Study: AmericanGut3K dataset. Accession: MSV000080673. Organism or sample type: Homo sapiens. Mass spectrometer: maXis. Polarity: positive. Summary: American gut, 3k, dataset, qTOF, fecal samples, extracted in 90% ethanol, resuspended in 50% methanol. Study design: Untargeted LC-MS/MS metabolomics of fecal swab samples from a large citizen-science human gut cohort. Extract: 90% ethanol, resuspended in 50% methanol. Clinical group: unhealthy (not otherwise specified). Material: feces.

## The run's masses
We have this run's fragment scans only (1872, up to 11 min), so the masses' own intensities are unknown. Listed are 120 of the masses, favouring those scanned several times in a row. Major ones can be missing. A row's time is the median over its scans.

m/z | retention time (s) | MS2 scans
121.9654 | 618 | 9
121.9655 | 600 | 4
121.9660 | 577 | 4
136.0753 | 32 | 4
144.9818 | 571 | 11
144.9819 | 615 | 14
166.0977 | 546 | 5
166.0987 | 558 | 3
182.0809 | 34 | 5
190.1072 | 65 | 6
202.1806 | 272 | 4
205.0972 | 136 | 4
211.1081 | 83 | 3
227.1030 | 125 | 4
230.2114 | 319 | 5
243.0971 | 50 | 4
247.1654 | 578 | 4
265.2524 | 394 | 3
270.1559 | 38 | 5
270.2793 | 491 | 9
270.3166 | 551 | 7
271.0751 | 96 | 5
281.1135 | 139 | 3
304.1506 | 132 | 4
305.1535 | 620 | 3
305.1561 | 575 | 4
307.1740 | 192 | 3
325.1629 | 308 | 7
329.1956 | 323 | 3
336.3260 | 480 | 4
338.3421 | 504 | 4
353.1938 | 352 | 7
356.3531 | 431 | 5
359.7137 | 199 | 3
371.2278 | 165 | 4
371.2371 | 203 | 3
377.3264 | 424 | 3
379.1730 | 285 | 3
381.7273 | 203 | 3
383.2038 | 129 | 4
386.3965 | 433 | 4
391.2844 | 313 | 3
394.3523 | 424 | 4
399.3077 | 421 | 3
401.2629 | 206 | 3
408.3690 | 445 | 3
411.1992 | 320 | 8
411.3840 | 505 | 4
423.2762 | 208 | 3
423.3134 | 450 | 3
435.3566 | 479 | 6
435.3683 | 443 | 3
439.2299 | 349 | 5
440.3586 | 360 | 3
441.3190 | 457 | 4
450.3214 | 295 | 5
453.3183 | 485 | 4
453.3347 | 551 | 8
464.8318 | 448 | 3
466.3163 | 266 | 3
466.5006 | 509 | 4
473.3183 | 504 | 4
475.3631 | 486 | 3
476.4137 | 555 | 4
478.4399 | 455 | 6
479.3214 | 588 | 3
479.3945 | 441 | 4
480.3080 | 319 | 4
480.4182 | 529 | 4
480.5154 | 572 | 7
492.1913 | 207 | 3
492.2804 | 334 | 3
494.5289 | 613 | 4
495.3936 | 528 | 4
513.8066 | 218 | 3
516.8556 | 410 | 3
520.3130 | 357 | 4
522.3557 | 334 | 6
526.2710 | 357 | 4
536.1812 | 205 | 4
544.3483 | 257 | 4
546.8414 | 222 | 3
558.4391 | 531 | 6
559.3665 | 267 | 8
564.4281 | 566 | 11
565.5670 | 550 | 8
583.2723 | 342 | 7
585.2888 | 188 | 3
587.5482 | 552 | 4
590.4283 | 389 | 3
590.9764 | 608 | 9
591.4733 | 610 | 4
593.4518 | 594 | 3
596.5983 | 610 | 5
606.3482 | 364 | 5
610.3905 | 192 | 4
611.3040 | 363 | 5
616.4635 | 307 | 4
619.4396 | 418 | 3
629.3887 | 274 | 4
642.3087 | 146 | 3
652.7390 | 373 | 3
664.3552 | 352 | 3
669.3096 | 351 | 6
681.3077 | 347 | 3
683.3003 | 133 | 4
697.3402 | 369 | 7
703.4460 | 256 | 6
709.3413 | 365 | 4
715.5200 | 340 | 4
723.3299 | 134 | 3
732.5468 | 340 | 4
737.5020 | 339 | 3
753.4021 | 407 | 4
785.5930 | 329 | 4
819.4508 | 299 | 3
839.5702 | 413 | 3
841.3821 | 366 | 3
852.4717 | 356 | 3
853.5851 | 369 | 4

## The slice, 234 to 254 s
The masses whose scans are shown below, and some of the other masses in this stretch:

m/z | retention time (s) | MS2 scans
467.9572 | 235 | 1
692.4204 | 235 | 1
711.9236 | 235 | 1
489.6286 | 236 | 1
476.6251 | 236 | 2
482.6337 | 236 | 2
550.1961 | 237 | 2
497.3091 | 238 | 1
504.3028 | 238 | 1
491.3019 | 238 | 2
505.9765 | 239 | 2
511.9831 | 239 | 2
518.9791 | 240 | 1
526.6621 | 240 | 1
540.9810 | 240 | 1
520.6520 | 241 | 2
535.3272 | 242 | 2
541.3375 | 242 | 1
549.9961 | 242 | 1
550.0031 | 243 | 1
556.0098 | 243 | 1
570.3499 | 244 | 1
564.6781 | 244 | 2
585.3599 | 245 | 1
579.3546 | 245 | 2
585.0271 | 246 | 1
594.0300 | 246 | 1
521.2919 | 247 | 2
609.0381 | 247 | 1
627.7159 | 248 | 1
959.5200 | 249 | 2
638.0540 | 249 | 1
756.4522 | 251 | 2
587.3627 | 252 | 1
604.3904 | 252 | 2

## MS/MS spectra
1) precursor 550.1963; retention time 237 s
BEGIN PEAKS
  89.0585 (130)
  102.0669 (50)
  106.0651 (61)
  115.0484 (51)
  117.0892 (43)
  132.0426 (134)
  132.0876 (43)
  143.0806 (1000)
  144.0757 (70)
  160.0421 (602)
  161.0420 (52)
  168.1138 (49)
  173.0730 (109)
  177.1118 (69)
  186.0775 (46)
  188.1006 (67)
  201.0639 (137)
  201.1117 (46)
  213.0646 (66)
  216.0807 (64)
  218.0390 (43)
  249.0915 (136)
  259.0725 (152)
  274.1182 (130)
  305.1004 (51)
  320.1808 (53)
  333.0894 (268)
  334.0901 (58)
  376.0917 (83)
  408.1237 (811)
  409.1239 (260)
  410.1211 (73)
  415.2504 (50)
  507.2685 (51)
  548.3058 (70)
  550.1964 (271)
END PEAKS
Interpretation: [M+H]+ of C24H31N5O8S; a weak lead is CCN1CCN(C(=O)NC(C(=O)NC(C(=O)OC)C2NC(C(=O)O)C(C)(C)S2)c2ccccc2)C(=O)C1=O or something close to it. Likely class: Carboxylic acids and derivatives.
Peak formulas, by exact mass:
  550.1964: C24H32N5O8S+ (precursor)
  410.1211: C22H20NO7+
  376.0917: C12H18N5O7S+
  333.0894: C16H17N2O4S+
  320.1808: C13H26N3O6+
  249.0915: C17H13O2+
  186.0775: C9H8N5+
  177.1118: C8H17O4+
  161.0420: C10H9S+
  160.0421: C6H10NO2S+
  144.0757: C5H10N3O2+
  143.0806: C6H11N2O2+
  132.0426: C6H4N4+•
  106.0651: C7H8N+
  102.0669: C3H8N3O+

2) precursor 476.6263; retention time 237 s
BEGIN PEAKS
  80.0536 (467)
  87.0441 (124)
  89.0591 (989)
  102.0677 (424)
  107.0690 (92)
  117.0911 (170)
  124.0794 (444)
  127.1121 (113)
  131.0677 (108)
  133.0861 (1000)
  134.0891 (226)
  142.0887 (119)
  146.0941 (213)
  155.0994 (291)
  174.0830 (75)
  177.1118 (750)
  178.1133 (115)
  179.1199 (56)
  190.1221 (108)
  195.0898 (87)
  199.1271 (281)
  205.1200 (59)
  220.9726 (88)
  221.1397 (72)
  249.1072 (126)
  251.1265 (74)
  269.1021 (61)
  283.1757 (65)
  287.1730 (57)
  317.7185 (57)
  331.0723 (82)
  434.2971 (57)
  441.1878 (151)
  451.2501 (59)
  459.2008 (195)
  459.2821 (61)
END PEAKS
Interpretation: Small ions: 133.0861 C6H13O3+, 127.1121 C8H15O+, 117.0911 C6H13O2+, 89.0591 C4H9O2+, 87.0441 C4H7O2+. Possible markers: 133.0861 (polyethylene glycol unit), 89.0591 (polyethylene glycol unit). No formula scored well. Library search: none.

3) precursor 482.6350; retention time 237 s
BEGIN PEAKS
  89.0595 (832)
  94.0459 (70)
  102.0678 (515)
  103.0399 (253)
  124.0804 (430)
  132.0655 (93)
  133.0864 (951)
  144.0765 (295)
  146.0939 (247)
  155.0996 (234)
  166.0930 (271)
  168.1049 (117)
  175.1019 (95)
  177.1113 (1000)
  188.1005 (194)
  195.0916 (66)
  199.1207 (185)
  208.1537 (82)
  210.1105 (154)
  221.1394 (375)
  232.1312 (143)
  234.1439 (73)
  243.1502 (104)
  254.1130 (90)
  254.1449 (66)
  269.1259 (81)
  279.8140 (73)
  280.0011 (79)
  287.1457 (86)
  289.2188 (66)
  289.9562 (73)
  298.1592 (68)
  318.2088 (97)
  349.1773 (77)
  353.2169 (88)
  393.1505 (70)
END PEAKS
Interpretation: Small ions: 133.0864 C6H13O3+, 132.0655 C5H10NO3+, 89.0595 C4H9O2+. Possible markers: 133.0864 (polyethylene glycol unit), 89.0595 (polyethylene glycol unit). No formula scored well. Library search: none.

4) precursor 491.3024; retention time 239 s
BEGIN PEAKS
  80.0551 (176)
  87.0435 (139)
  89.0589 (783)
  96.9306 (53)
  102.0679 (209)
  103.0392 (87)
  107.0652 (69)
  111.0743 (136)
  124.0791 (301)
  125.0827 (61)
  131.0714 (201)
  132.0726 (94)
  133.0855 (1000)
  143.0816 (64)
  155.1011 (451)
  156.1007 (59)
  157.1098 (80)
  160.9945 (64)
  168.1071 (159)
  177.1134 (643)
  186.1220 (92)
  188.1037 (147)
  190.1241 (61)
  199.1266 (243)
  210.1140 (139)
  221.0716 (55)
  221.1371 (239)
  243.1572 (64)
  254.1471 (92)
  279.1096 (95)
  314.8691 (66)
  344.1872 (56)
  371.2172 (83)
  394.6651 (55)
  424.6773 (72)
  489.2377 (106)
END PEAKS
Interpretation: Best ion formula, uncertain: C28H43O7+. A better scan would help confirm this.

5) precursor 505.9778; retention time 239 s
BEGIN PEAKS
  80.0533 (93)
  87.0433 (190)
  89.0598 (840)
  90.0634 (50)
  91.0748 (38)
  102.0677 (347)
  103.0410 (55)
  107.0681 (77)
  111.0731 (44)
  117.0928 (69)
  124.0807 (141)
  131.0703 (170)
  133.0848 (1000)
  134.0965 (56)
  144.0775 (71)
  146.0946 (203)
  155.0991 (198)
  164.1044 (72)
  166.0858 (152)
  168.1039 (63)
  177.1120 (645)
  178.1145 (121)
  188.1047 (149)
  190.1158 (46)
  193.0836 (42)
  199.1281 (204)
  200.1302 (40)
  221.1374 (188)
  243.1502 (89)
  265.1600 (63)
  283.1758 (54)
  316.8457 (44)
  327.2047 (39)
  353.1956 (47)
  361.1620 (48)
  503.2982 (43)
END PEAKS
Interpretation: Small ions: 134.0965 C9H12N+, 131.0703 C6H11O3+, 89.0598 C4H9O2+, 87.0433 C4H7O2+. Possible markers: 89.0598 (polyethylene glycol unit). No formula scored well. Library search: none.

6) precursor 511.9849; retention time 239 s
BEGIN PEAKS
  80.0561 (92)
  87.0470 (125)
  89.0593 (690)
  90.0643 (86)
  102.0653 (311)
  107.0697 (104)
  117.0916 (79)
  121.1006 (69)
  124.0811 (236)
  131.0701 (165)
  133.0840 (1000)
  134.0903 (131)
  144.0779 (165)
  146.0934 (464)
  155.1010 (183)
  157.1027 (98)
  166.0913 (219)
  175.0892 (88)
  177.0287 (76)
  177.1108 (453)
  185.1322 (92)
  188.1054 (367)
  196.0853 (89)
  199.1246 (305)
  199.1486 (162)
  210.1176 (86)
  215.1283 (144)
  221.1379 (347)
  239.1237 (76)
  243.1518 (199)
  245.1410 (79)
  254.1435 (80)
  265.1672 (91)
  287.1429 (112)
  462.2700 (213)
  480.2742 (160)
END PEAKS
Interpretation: Small ions: 121.1006 C9H13+, 117.0916 C6H13O2+, 107.0697 C4H11O3+, 102.0653 C3H8N3O+, 89.0593 C4H9O2+. Possible markers: 89.0593 (polyethylene glycol unit). No formula scored well. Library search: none.

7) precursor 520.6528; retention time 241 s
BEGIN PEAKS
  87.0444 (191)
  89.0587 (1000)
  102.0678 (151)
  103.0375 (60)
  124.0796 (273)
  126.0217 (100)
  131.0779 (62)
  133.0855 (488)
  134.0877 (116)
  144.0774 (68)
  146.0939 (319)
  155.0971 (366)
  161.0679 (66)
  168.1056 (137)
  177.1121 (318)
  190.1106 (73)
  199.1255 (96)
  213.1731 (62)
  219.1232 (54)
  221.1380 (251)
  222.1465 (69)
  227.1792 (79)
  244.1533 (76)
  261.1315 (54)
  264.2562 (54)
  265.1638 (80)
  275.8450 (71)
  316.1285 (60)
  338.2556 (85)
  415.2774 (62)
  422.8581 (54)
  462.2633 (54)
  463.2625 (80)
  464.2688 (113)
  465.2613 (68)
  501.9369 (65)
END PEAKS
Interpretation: Small ions: 89.0587 C4H9O2+, 87.0444 C4H7O2+. Possible markers: 89.0587 (polyethylene glycol unit). No formula scored well. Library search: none.

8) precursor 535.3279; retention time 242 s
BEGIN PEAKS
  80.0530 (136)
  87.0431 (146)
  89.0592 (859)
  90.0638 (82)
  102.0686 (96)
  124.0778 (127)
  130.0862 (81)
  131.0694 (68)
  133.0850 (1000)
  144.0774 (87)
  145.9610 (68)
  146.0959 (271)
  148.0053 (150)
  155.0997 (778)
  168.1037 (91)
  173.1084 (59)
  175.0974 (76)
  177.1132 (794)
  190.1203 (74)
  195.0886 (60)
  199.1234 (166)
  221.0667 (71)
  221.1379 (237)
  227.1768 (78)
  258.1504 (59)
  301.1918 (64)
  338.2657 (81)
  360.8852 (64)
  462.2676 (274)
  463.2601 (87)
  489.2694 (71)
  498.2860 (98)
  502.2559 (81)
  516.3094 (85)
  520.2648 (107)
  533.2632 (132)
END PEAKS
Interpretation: Best ion formula, uncertain: C30H47O8+. A better scan would help confirm this.

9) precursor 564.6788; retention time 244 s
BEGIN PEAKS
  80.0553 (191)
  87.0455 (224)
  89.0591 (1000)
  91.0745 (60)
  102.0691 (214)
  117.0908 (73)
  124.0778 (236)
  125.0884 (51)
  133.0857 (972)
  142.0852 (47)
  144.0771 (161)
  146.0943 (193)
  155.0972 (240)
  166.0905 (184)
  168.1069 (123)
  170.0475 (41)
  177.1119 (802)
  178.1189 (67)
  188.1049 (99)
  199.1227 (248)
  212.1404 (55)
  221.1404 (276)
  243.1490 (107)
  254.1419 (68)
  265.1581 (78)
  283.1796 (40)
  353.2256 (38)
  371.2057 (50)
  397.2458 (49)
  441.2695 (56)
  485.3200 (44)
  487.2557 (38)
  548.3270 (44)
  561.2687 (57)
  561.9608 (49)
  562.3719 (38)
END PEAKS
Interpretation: Small ions: 91.0745 C4H11O2+, 89.0591 C4H9O2+. Possible markers: 89.0591 (polyethylene glycol unit). No formula scored well. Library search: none.

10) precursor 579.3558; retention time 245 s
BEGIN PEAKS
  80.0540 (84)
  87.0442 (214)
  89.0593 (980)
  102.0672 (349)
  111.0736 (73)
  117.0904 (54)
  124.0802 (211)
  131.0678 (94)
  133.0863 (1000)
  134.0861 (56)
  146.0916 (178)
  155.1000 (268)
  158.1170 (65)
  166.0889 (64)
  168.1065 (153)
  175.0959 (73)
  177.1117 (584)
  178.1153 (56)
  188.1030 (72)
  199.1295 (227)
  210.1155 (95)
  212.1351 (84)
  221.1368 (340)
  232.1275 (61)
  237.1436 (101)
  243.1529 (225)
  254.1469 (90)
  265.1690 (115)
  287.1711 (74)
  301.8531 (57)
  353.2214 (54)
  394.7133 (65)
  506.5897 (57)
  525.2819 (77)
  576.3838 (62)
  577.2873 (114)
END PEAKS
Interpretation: Best ion formula, uncertain: C32H51O9+. A better scan would help confirm this.
Peak formulas, by exact mass:
  175.0959: C8H15O4+
  117.0904: C6H13O2+
  87.0442: C4H7O2+

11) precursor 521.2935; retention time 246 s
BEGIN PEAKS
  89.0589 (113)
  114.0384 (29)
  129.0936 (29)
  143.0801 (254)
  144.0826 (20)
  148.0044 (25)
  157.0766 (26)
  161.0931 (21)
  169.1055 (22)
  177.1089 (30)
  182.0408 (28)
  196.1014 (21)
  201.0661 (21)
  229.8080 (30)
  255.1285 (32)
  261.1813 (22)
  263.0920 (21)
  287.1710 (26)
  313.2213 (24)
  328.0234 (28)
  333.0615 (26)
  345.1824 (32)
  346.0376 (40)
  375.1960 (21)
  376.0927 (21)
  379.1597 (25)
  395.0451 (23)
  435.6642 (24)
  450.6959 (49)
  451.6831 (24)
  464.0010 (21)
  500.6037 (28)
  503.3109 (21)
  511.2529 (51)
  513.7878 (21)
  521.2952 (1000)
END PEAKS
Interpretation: Small ions: 89.0589 C4H9O2+. Possible markers: 89.0589 (polyethylene glycol unit). No formula scored well. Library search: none.

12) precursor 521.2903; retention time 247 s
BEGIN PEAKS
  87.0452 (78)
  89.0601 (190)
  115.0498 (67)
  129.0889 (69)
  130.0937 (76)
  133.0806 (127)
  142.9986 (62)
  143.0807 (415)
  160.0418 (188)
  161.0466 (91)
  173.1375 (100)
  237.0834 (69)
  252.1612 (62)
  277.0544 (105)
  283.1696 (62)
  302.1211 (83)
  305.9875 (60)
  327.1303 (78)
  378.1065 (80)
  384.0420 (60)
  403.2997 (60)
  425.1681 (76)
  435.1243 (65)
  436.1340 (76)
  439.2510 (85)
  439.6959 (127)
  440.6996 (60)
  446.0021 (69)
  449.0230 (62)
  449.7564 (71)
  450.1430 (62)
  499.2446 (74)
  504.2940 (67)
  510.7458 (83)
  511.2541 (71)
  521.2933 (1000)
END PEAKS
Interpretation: Small ions: 143.0807 C6H11N2O2+, 115.0498 C4H7N2O2+, 89.0601 C4H9O2+. Possible markers: 89.0601 (polyethylene glycol unit). No formula scored well. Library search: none.

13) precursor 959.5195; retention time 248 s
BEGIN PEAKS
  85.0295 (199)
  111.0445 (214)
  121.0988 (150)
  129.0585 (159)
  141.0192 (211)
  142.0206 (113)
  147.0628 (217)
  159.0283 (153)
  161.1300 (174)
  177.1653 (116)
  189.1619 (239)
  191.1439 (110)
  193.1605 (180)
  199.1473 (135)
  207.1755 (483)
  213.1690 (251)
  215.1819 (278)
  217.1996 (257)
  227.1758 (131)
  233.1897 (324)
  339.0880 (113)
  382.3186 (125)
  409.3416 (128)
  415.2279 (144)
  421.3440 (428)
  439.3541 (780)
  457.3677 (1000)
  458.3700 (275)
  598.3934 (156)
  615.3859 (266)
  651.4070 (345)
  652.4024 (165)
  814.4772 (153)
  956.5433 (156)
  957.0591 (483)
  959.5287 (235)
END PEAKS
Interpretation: Likely formula C48H78O19 ([M+H]+, ion C48H79O19+).
Peak formulas, by exact mass:
  959.5287: C48H79O19+ (precursor)
  651.4070: C36H59O10+
  615.3859: C36H55O8+
  457.3677: C30H49O3+
  439.3541: C30H47O2+
  421.3440: C30H45O+
  415.2279: C28H31O3+
  233.1897: C16H25O+
  199.1473: C15H19+
  191.1439: C13H19O+
  159.0283: C6H7O5+
  111.0445: C6H7O2+
Chance of each structure for C48H78O19 [M+H]+:
  CC1OC(OC2C(OC3C(OC4CCC5(C)C(CCC6(C)C5CC=C5C7CC(C)(CO)CC(O)C7(C)CCC56C)C4(C)CO)OC(C(=O)O)C(O)C3O)OC(CO)C(O)C2O)C(O)C(O)C1O (0.20)
  soyasaponin A3, CC1OC(OC2C(OC3C(OC4CCC5(C)C(CCC6(C)C5CC=C5C7CC(C)(C)C(O)C(O)C7(C)CCC56C)C4(C)CO)OC(C(=O)O)C(O)C3O)OC(CO)C(O)C2O)C(O)C(O)C1O (0.13)
  something else (0.67)

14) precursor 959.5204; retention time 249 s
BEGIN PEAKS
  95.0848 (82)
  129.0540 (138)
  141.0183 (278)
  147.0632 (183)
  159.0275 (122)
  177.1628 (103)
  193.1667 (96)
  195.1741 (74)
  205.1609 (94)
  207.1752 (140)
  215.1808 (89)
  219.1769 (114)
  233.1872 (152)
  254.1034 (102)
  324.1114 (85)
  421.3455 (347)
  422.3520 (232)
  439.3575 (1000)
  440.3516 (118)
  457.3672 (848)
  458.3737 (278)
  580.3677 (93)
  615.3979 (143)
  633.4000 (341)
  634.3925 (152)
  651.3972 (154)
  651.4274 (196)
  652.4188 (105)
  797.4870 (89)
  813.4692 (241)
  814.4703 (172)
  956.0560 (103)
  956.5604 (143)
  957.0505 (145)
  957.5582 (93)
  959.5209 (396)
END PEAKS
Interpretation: [M+H]+ of C48H78O19; a weak lead is CC1OC(OC2C(OC3C(OC4CCC5(C)C(CCC6(C)C5CC=C5C7CC(C)(CO)CC(O)C7(C)CCC56C)C4(C)CO)OC(C(=O)O)C(O)C3O)OC(CO)C(O)C2O)C(O)C(O)C1O or something close to it.
Peak formulas, by exact mass:
  959.5209: C48H79O19+ (precursor)
  814.4703: C42H70O15+•
  797.4870: C39H73O16+
  652.4188: C36H60O10+•
  651.4274: C33H63O12+
  651.3972: C32H59O13+
  634.3925: C32H58O12+•
  633.4000: C36H57O9+
  458.3737: C30H50O3+•
  457.3672: C30H49O3+
  439.3575: C30H47O2+
  422.3520: C30H46O+•
  421.3455: C30H45O+
  207.1752: C14H23O+
  195.1741: C13H23O+
  177.1628: C13H21+
  159.0275: C6H7O5+
  141.0183: C6H5O4+
  129.0540: C6H9O3+
  95.0848: C7H11+
Chance of each structure for C48H78O19 [M+H]+:
  CC1OC(OC2C(OC3C(OC4CCC5(C)C(CCC6(C)C5CC=C5C7CC(C)(CO)CC(O)C7(C)CCC56C)C4(C)CO)OC(C(=O)O)C(O)C3O)OC(CO)C(O)C2O)C(O)C(O)C1O (0.19)
  soyasaponin A3, CC1OC(OC2C(OC3C(OC4CCC5(C)C(CCC6(C)C5CC=C5C7CC(C)(C)C(O)C(O)C7(C)CCC56C)C4(C)CO)OC(C(=O)O)C(O)C3O)OC(CO)C(O)C2O)C(O)C(O)C1O (0.16)
  CC1OC(OC2C(OC3C(C(=O)O)OC(OC4CCC5(C)C(CCC6(C)C5CC=C5C7CC(C)(CO)CC(O)C7(C)CCC56C)C4(C)CO)C(O)C3O)OC(CO)C(O)C2O)C(O)C(O)C1O (0.06)
  CC1OC(OC2C(OC3C(OC4CCC5(C)C(CCC6(C)C5CC=C5C7CC(C)(CO)CCC7(CO)CC(O)C56C)C4(C)C)OC(C(=O)O)C(O)C3O)OC(CO)C(O)C2O)C(O)C(O)C1O (0.03)
  something else (0.56)

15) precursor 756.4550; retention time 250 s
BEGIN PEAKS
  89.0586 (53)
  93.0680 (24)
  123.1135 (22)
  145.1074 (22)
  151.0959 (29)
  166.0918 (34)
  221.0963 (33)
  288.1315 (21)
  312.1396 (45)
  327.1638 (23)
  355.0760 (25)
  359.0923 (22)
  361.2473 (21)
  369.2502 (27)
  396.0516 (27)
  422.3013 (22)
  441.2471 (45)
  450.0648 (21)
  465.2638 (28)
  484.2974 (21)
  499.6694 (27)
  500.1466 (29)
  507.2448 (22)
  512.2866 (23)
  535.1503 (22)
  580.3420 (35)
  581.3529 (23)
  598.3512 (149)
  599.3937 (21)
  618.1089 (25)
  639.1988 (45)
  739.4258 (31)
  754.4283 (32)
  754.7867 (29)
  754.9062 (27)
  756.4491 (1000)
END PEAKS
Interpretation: Precursor loses NH3 to 739.4258. Small ions: 145.1074 C5H13N4O+, 89.0586 C4H9O2+. Possible markers: 89.0586 (polyethylene glycol unit). No formula scored well. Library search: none.

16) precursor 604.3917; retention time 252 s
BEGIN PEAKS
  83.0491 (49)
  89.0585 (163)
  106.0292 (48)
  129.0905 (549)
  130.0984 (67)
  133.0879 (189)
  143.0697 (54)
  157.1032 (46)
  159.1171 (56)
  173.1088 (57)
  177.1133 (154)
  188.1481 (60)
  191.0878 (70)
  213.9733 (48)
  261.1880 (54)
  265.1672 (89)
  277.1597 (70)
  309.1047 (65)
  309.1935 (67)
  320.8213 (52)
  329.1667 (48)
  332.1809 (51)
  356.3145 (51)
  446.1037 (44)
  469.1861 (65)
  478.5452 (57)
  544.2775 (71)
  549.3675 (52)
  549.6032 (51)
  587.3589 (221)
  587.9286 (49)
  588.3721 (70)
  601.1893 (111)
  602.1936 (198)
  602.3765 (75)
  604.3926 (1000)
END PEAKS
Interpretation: Small ions: 159.1171 C12H15+, 89.0585 C4H9O2+. Possible markers: 89.0585 (polyethylene glycol unit). No formula scored well. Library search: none.

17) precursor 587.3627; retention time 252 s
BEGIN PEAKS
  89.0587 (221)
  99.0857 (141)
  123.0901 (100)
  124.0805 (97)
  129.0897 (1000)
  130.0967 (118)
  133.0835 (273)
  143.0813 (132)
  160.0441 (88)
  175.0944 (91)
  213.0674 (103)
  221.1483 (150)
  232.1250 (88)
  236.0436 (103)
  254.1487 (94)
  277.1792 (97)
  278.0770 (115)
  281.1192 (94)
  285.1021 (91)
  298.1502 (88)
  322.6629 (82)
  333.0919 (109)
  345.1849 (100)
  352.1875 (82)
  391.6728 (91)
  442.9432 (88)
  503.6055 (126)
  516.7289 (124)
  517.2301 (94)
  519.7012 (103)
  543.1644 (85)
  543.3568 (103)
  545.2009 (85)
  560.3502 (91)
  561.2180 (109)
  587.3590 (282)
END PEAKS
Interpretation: Small ions: 130.0967 C5H12N3O+, 89.0587 C4H9O2+. Possible markers: 89.0587 (polyethylene glycol unit). No formula scored well. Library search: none.

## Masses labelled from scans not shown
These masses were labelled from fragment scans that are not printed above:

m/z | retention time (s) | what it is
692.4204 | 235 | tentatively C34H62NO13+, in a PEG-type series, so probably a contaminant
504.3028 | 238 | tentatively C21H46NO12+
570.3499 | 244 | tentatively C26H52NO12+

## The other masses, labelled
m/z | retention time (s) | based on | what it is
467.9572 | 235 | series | probably a PEG-type polymer or detergent, in a series 44.026 Da apart in neutral mass
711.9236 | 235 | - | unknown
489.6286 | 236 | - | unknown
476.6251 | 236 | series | probably a PEG-type polymer or detergent, in a series 44.026 Da apart in neutral mass
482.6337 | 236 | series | probably a PEG-type polymer or detergent, in a series 44.026 Da apart in neutral mass
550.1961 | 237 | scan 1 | tentatively CCN1CCN(C(=O)NC(C(=O)NC(C(=O)OC)C2NC(C(=O)O)C(C)(C)S2)c2ccccc2)C(=O)C1=O or an isomer, C24H31N5O8S [M+H]+
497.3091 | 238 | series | probably a PEG-type polymer or detergent, in a series 44.026 Da apart in neutral mass
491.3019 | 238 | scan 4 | tentatively C28H43O7+, in a PEG-type series, so probably a contaminant
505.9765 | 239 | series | probably a PEG-type polymer or detergent, in a series 44.026 Da apart in neutral mass
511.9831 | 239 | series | probably a PEG-type polymer or detergent, in a series 44.026 Da apart in neutral mass
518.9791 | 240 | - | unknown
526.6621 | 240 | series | probably a PEG-type polymer or detergent, in a series 44.026 Da apart in neutral mass
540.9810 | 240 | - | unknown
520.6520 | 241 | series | probably a PEG-type polymer or detergent, in a series 44.026 Da apart in neutral mass
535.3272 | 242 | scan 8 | tentatively C30H47O8+, in a PEG-type series, so probably a contaminant
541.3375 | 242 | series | probably a PEG-type polymer or detergent, in a series 44.026 Da apart in neutral mass
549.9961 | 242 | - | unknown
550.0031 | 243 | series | probably a PEG-type polymer or detergent, in a series 44.026 Da apart in neutral mass
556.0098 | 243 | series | probably a PEG-type polymer or detergent, in a series 44.026 Da apart in neutral mass
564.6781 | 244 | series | probably a PEG-type polymer or detergent, in a series 44.026 Da apart in neutral mass
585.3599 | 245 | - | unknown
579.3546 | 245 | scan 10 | tentatively C32H51O9+, in a PEG-type series, so probably a contaminant
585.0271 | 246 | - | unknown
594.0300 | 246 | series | probably a PEG-type polymer or detergent, in a series 44.026 Da apart in neutral mass
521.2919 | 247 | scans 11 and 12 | unknown
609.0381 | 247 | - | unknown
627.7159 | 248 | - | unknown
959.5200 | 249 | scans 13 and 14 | tentatively CC1OC(OC2C(OC3C(OC4CCC5(C)C(CCC6(C)C5CC=C5C7CC(C)(CO)CC(O)C7(C)CCC56C)C4(C)CO)OC(C(=O)O)C(O)C3O)OC(CO)C(O)C2O)C(O)C(O)C1O or an isomer, C48H78O19 [M+H]+
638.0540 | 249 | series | probably a PEG-type polymer or detergent, in a series 44.026 Da apart in neutral mass
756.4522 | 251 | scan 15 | unknown
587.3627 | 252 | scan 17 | unknown
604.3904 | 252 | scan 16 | unknown